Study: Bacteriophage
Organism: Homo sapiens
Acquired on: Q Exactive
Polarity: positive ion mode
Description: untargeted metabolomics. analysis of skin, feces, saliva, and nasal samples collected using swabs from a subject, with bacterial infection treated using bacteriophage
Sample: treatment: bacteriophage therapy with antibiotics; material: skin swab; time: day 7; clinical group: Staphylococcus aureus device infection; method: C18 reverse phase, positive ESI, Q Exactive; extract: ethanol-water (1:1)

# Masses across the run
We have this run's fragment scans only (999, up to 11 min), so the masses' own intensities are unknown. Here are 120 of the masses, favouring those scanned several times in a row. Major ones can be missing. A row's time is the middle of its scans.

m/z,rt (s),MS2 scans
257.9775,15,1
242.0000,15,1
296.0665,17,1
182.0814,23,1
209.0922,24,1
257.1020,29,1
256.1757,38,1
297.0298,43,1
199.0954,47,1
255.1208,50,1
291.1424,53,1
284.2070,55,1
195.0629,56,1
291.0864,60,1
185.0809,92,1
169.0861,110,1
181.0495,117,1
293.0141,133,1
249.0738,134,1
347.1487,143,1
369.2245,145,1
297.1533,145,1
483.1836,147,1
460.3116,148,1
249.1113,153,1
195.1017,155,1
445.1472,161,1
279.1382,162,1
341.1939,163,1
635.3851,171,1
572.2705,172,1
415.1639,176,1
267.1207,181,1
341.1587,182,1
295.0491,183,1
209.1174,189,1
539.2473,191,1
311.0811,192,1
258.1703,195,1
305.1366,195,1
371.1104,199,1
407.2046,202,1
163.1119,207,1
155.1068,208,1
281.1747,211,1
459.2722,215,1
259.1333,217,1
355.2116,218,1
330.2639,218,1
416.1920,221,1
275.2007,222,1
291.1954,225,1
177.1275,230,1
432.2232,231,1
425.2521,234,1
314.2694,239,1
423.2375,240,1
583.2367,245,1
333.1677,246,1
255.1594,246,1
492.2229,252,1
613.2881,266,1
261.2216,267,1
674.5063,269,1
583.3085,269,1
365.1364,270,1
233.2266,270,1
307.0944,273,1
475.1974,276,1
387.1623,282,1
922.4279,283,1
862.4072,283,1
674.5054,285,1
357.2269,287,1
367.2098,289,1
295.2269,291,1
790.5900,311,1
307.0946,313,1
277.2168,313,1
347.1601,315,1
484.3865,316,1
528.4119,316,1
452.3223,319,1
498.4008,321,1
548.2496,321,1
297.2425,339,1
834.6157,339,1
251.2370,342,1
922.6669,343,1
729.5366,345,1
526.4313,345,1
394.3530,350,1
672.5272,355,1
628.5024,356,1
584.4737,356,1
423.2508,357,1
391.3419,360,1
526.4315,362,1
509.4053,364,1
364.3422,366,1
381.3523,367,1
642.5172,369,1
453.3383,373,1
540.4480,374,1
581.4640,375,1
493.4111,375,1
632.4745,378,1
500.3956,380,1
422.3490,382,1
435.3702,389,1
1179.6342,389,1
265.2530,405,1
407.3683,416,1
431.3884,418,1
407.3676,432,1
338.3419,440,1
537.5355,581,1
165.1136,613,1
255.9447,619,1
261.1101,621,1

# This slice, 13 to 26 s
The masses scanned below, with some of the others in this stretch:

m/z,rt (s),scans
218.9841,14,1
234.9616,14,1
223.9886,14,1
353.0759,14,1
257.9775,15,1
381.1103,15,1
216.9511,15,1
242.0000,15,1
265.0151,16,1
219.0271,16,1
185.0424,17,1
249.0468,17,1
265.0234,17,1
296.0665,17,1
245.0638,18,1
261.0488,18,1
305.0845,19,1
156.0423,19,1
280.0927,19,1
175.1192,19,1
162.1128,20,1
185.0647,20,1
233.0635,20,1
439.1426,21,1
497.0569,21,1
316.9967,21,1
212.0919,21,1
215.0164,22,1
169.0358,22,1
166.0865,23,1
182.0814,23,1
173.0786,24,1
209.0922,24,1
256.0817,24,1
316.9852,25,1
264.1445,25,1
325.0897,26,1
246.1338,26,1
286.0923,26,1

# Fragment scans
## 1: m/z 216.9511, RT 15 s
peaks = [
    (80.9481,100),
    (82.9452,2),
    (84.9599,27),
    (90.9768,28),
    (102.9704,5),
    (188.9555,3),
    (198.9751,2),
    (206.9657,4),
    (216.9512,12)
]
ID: Reads as inorganic or metal-containing ion. Estimated probability 0.80.

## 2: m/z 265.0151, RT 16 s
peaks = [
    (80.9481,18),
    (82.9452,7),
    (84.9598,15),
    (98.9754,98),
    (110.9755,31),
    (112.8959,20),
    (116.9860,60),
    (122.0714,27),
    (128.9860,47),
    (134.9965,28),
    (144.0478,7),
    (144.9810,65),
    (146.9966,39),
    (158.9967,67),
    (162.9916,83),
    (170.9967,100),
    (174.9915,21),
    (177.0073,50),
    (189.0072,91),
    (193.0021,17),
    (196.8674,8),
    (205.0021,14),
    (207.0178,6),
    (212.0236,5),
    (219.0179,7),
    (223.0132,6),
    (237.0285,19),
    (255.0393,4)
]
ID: Likely calcium adduct ion: CaC12H10O3Na+. Estimated probability 0.73.

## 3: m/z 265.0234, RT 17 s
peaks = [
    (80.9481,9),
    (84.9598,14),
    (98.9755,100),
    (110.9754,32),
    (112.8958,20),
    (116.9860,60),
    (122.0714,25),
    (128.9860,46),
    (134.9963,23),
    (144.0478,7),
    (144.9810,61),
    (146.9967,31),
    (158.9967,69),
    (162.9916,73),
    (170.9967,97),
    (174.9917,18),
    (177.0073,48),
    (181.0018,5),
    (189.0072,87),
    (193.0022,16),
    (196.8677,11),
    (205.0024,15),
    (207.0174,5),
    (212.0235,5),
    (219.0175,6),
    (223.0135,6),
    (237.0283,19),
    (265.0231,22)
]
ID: Likely calcium adduct ion: CaC7H13O8+. Estimated probability 0.97.

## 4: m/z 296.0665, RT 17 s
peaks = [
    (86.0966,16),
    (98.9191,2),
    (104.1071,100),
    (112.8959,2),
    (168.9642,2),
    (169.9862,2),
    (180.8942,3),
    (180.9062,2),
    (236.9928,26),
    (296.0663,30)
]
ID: [M+K]+ of C8H20NO6P, probably Glycero-3-phosphocholine, C[N+](C)(C)CCOP(=O)([O-])OCC(O)CO. Estimated probability 0.78.
Assigned peaks:
86.0966 = C5H12N+
104.1071 = C5H14NO+ choline
236.9928 = C5H11KO6P+ (piece *CCOP(=O)([O-])OCC(O)CO)
296.0663 = C8H20KNO6P+ (precursor)
Chance of each structure for C8H20NO6P [M+K]+:
Glycero-3-phosphocholine, C[N+](C)(C)CCOP(=O)([O-])OCC(O)CO, p=78%
other, p=22%

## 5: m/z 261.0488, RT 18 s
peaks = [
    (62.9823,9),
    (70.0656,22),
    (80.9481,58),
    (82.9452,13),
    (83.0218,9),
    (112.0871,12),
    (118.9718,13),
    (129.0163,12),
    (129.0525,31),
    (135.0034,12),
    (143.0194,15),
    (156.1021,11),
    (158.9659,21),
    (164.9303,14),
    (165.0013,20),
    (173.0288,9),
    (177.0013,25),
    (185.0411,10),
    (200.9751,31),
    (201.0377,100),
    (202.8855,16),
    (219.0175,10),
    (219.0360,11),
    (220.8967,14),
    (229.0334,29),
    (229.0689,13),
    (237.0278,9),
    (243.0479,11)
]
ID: Small ions: 112.0871 C5H10N3+, 70.0656 C4H8N+. Formula: undetermined. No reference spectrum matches.

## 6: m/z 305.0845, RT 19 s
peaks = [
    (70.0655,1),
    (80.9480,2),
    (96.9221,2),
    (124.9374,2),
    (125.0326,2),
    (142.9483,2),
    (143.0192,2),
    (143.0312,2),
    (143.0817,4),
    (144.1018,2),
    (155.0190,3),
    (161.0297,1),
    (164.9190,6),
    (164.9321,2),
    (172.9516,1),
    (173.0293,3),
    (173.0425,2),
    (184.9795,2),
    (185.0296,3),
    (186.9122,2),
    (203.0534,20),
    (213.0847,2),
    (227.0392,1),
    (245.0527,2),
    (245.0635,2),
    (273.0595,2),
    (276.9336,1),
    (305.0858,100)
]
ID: Ion formula probably C10H18NaO9+. A better scan would help confirm this. Estimated probability 0.80.
Assigned peaks:
143.0312 = C4H8NaO4+
173.0425 = C5H10NaO5+
185.0296 = C4H9O8+
203.0534 = C6H12NaO6+
227.0392 = C6H11O9+ (loss of C4H7Na)
245.0635 = C8H14NaO7+ (loss of C2H4O2)
273.0595 = C9H14NaO8+ (loss of CH4O)
305.0858 = C10H18NaO9+ (precursor)

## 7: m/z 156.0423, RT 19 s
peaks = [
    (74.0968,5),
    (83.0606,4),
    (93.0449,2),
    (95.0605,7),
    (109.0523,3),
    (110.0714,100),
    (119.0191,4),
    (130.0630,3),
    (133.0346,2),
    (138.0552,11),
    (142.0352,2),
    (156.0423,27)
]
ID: Formula: undetermined. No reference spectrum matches.

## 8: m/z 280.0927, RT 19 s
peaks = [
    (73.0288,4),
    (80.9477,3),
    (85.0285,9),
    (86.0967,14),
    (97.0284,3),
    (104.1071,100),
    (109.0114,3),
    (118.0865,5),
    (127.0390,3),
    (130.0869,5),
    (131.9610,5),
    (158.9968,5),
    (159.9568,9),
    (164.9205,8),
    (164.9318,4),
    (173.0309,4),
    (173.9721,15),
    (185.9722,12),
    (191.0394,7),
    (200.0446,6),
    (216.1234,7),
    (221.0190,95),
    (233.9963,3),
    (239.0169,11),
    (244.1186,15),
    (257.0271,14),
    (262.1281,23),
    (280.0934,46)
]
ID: Comes out with scan 4, and together they fit one molecule, C8H20NO6P, as [M+K]+ there and [M+Na]+ here. [M+Na]+ of C8H20NO6P, probably Glycero-3-phosphocholine, C[N+](C)(C)CCOP(=O)([O-])OCC(O)CO. Estimated probability 0.89. Likely class: Glycerophospholipids.
Assigned peaks:
73.0288 = C3H5O2+
85.0285 = C4H5O2+
86.0967 = C5H12N+
104.1071 = C5H14NO+ choline
118.0865 = C5H12NO2+
130.0869 = C6H12NO2+
221.0190 = C5H11NaO6P+ (piece *CCOP(=O)([O-])OCC(O)CO)
280.0934 = C8H20NNaO6P+ (precursor)
Chance of each structure for C8H20NO6P [M+Na]+:
Glycero-3-phosphocholine, C[N+](C)(C)CCOP(=O)([O-])OCC(O)CO, p=89%
other, p=11%

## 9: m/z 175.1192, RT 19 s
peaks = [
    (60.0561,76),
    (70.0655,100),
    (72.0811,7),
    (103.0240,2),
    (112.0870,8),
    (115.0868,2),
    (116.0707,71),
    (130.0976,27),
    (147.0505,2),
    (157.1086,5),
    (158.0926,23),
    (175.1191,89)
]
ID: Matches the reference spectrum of Arginine. Formula C6H14N4O2, ion [M+H]+, structure N=C(N)NCCCC(N)C(=O)O. Regioisomers cannot be ruled out by MS2. (Carboxylic acids and derivatives).
Assigned peaks:
70.0655 = C4H8N+
72.0811 = C4H10N+
112.0870 = C5H10N3+ (loss of CH5NO2)
115.0868 = C5H11N2O+ (loss of CH4N2O)
116.0707 = C5H10NO2+ (piece *CCCC(N)C(=O)O)
130.0976 = C5H12N3O+ (loss of CH3NO)
157.1086 = C6H13N4O+ (loss of H2O)
158.0926 = C6H12N3O2+ (loss of NH3)
175.1191 = C6H15N4O2+ (precursor)

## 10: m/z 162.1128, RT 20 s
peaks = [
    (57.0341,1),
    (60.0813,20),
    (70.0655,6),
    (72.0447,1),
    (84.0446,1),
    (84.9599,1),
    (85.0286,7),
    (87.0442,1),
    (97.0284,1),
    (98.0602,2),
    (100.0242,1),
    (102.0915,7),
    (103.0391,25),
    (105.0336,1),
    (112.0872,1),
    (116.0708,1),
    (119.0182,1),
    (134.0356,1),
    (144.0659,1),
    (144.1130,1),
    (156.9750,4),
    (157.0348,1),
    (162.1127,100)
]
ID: Ion formula C7H16NO3+; adduct and structure open. Estimated probability 1.00.
Assigned peaks:
60.0813 = C3H10N+
70.0655 = C4H8N+ (loss of C3H8O3)
85.0286 = C4H5O2+
87.0442 = C4H7O2+ (loss of C3H9NO)
98.0602 = C5H8NO+
102.0915 = C5H12NO+ (loss of C2H4O2)
103.0391 = C4H7O3+ (loss of C3H9N)
162.1127 = C7H16NO3+ (precursor)

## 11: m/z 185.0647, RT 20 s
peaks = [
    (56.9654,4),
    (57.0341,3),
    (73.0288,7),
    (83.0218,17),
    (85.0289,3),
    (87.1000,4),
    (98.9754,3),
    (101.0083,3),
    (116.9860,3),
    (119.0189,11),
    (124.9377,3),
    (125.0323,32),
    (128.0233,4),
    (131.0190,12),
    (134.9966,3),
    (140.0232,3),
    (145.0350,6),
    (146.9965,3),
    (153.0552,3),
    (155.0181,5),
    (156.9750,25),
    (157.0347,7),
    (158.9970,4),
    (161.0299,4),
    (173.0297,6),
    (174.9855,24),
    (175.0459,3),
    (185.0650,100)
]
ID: Ion formula C4H10N4NaO3+; adduct and structure open. A better scan would help confirm this.

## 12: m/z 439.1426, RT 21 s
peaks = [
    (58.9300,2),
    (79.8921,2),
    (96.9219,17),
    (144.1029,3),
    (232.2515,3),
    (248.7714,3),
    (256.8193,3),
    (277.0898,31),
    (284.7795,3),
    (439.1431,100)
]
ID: Ion formula probably C15H28NaO13+. Estimated probability 0.51.
Assigned peaks:
277.0898 = C9H18NaO8+
439.1431 = C15H28NaO13+ (precursor)
Chance of each structure for C15H28O13 [M+Na]+:
OCC(O)COC1OC(CO)C(OC2OC(CO)C(O)C(O)C2O)C(O)C1O, p=15%
other, p=85%

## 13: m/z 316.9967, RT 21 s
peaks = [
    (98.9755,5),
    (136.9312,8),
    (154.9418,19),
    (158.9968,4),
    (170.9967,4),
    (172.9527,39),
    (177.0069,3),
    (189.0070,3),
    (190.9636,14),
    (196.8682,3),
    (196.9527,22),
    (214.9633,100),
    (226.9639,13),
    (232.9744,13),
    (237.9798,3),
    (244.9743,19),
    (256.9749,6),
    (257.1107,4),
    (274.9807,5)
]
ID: Reads as inorganic or metal-containing ion. Estimated probability 0.80.

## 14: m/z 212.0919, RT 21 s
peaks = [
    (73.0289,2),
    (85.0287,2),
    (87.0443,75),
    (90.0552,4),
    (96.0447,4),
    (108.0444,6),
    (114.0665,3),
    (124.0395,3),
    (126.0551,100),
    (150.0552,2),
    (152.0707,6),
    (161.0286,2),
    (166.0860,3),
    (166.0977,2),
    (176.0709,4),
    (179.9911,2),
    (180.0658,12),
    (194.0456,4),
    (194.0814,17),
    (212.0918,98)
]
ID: C10H14NO4+; most likely C10H13NO4 as [M+H]+. No structure assigned. Estimated probability 0.88.
Assigned peaks:
87.0443 = C4H7O2+
90.0552 = C3H8NO2+
108.0444 = C6H6NO+
126.0551 = C6H8NO2+ (loss of C4H6O2)
152.0707 = C8H10NO2+ (loss of C2H4O2)
180.0658 = C9H10NO3+ (loss of CH4O)
194.0814 = C10H12NO3+ (loss of H2O)
212.0918 = C10H14NO4+ (precursor)
Chance of each structure for C10H13NO4 [M+H]+:
4-(3-hydroxy-2-methyl-4-oxo-1-pyridinyl)butanoic acid, Cc1c(O)c(=O)ccn1CCCC(=O)O, p=12%
4-[5-hydroxy-2-(hydroxymethyl)pyridin-1-ium-1-yl]butanoate, O=C([O-])CCC[n+]1cc(O)ccc1CO, p=4%
other, p=84%

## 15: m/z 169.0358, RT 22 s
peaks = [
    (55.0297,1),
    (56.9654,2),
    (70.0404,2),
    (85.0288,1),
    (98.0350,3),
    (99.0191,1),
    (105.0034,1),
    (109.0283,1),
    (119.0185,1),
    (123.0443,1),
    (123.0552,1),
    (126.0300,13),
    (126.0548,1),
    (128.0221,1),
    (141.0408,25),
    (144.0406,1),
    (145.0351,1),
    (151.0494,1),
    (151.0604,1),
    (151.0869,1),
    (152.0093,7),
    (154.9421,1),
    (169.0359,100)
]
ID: Putatively Uric acid (C5H4N4O3, [M+H]+): O=c1[nH]c(=O)c2[nH]c(=O)[nH]c2[nH]1. Compound class: Organoheterocyclic compounds > Imidazopyrimidines.
Assigned peaks:
98.0350 = C3H4N3O+ (loss of C2HNO2)
99.0191 = C3H3N2O2+ (loss of C2H2N2O)
126.0300 = C4H4N3O2+ (loss of HNCO)
141.0408 = C4H5N4O2+ (loss of CO)
169.0359 = C5H5N4O3+ (precursor)

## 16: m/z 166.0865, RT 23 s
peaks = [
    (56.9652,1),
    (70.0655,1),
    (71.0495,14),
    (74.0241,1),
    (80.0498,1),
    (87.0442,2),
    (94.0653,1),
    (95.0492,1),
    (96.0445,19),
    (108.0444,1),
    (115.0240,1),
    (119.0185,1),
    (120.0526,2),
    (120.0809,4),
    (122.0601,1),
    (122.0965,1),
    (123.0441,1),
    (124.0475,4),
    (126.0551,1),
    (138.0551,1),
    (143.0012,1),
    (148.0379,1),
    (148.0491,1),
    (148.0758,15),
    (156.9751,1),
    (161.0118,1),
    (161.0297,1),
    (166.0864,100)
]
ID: Ion formula C9H12NO2+; adduct and structure open. Estimated probability 0.99.
Assigned peaks:
70.0655 = C4H8N+ (loss of C5H4O2)
71.0495 = C4H7O+ (loss of C5H5NO)
74.0241 = C2H4NO2+ (loss of C7H8)
80.0498 = C5H6N+ (loss of C4H6O2)
87.0442 = C4H7O2+ (loss of C5H5N)
96.0445 = C5H6NO+ (loss of C4H6O)
108.0444 = C6H6NO+ (loss of C3H6O)
120.0809 = C8H10N+ (loss of CH2O2)
122.0601 = C7H8NO+ (loss of C2H4O)
122.0965 = C8H12N+ (loss of CO2)
123.0441 = C7H7O2+ (loss of C2H5N)
138.0551 = C7H8NO2+ (loss of C2H4)
148.0758 = C9H10NO+ (loss of H2O)
166.0864 = C9H12NO2+ (precursor)

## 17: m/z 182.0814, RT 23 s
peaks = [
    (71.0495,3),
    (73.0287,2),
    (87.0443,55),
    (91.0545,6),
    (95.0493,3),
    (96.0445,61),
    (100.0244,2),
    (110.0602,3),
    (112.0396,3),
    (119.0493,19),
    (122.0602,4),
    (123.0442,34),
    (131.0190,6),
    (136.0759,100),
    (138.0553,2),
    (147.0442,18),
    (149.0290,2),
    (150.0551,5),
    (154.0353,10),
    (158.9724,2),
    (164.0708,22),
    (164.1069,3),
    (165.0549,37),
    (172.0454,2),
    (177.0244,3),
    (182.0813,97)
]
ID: [M+H]+ of C9H11NO3. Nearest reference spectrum Tyrosine, NC(Cc1ccc(O)cc1)C(=O)O; the fit is partial, so an isomer is as likely. (Organic acids and derivatives > Carboxylic acids and derivatives).
Assigned peaks:
91.0545 = C7H7+ (loss of C2H5NO3)
95.0493 = C6H7O+ (loss of C3H5NO2)
119.0493 = C8H7O+ (loss of CH5NO2)
123.0442 = C7H7O2+ (loss of C2H5NO)
136.0759 = C8H10NO+ (loss of CH2O2)
147.0442 = C9H7O2+ (loss of H2O + NH3)
165.0549 = C9H9O3+ (loss of NH3)
182.0813 = C9H12NO3+ (precursor)

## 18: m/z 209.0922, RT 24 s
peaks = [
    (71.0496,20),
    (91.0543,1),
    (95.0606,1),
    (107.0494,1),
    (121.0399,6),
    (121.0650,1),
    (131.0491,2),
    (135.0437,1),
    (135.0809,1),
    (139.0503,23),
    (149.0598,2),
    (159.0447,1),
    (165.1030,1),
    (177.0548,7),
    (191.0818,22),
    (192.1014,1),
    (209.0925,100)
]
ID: C10H13N2O3+; most likely C10H12N2O3 as [M+H]+. No structure assigned. Estimated probability 0.96.
Assigned peaks:
71.0496 = C4H7O+
121.0399 = C6H5N2O+ (loss of C4H8O2)
121.0650 = C8H9O+ (loss of C2H4N2O2)
131.0491 = C9H7O+ (loss of CH6N2O2)
139.0503 = C6H7N2O2+ (loss of C4H6O)
149.0598 = C9H9O2+ (loss of CH4N2O)
191.0818 = C10H11N2O2+ (loss of H2O)
209.0925 = C10H13N2O3+ (precursor)
Chance of each structure for C10H12N2O3 [M+H]+:
2-(butanoylamino)pyridine-3-carboxylic acid, CCCC(=O)Nc1ncccc1C(=O)O, p=45%
2-(2-methylpropanoylamino)pyridine-3-carboxylic acid, CC(C)C(=O)Nc1ncccc1C(=O)O, p=17%
other, p=38%

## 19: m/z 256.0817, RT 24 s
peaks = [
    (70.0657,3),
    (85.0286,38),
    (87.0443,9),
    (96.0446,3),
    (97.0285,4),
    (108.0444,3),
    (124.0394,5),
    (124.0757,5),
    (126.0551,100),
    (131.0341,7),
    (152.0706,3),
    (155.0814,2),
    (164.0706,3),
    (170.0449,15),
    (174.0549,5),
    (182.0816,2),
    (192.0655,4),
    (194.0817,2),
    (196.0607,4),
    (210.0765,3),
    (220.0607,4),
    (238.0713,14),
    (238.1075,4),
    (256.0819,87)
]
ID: Ion formula C11H14NO6+; adduct and structure open. Estimated probability 1.00.
Assigned peaks:
85.0286 = C4H5O2+
87.0443 = C4H7O2+
124.0394 = C6H6NO2+
124.0757 = C7H10NO+
126.0551 = C6H8NO2+
131.0341 = C5H7O4+
170.0449 = C7H8NO4+ (loss of C4H6O2)
174.0549 = C10H8NO2+
196.0607 = C9H10NO4+ (loss of C2H4O2)
220.0607 = C11H10NO4+ (loss of 2 H2O)
238.0713 = C11H12NO5+ (loss of H2O)
256.0819 = C11H14NO6+ (precursor)
Chance of each structure for C11H13NO6 [M+H]+:
2-(3-hydroxy-2-methyl-4-oxo-1-pyridinyl)pentanedioic acid, Cc1c(O)c(=O)ccn1C(CCC(=O)O)C(=O)O, p=13%
other, p=87%

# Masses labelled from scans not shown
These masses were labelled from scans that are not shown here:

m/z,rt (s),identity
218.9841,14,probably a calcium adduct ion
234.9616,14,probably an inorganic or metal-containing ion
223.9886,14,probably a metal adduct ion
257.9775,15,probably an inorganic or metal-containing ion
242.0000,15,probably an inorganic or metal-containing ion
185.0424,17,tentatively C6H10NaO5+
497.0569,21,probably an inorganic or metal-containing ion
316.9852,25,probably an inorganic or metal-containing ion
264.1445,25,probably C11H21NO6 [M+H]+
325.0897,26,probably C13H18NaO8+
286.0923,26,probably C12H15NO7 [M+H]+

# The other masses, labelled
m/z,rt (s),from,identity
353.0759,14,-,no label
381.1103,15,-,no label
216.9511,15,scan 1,probably an inorganic or metal-containing ion
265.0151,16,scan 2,probably a calcium adduct ion
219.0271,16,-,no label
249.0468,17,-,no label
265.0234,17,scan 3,probably a calcium adduct ion
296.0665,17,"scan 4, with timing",probably [M+K]+ of the molecule that gives 280.0927 (likely Glycero-3-phosphocholine)
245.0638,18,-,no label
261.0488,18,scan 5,no label
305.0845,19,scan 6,tentatively C10H18NaO9+
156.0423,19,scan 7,no label
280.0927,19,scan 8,"likely Glycero-3-phosphocholine, C8H20NO6P [M+Na]+"
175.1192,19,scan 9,"putatively Arginine, C6H14N4O2 [M+H]+"
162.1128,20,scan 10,C7H16NO3+
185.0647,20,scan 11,probably C4H10N4NaO3+
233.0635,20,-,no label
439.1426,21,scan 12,tentatively C15H28NaO13+
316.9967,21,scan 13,probably an inorganic or metal-containing ion
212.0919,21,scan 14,probably C10H13NO4 [M+H]+
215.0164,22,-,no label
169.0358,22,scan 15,"putatively Uric acid, C5H4N4O3 [M+H]+"
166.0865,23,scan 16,C9H12NO2+
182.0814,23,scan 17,"tentatively Tyrosine or an isomer, C9H11NO3 [M+H]+"
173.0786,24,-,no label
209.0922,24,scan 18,probably C10H12N2O3 [M+H]+
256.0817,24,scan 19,C11H14NO6+
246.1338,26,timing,probably [M+H-H2O]+ of the molecule that gives 264.1445 (C11H21NO6)

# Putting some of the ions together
- At 19 s, 2 masses probably come from one molecule, likely Glycero-3-phosphocholine (C8H20NO6P): 280.0927 [M+Na]+ and 296.0665 [M+K]+.
- At 25 s, 2 masses probably come from one molecule, C11H21NO6: 264.1445 [M+H]+ and 246.1338 [M+H-H2O]+.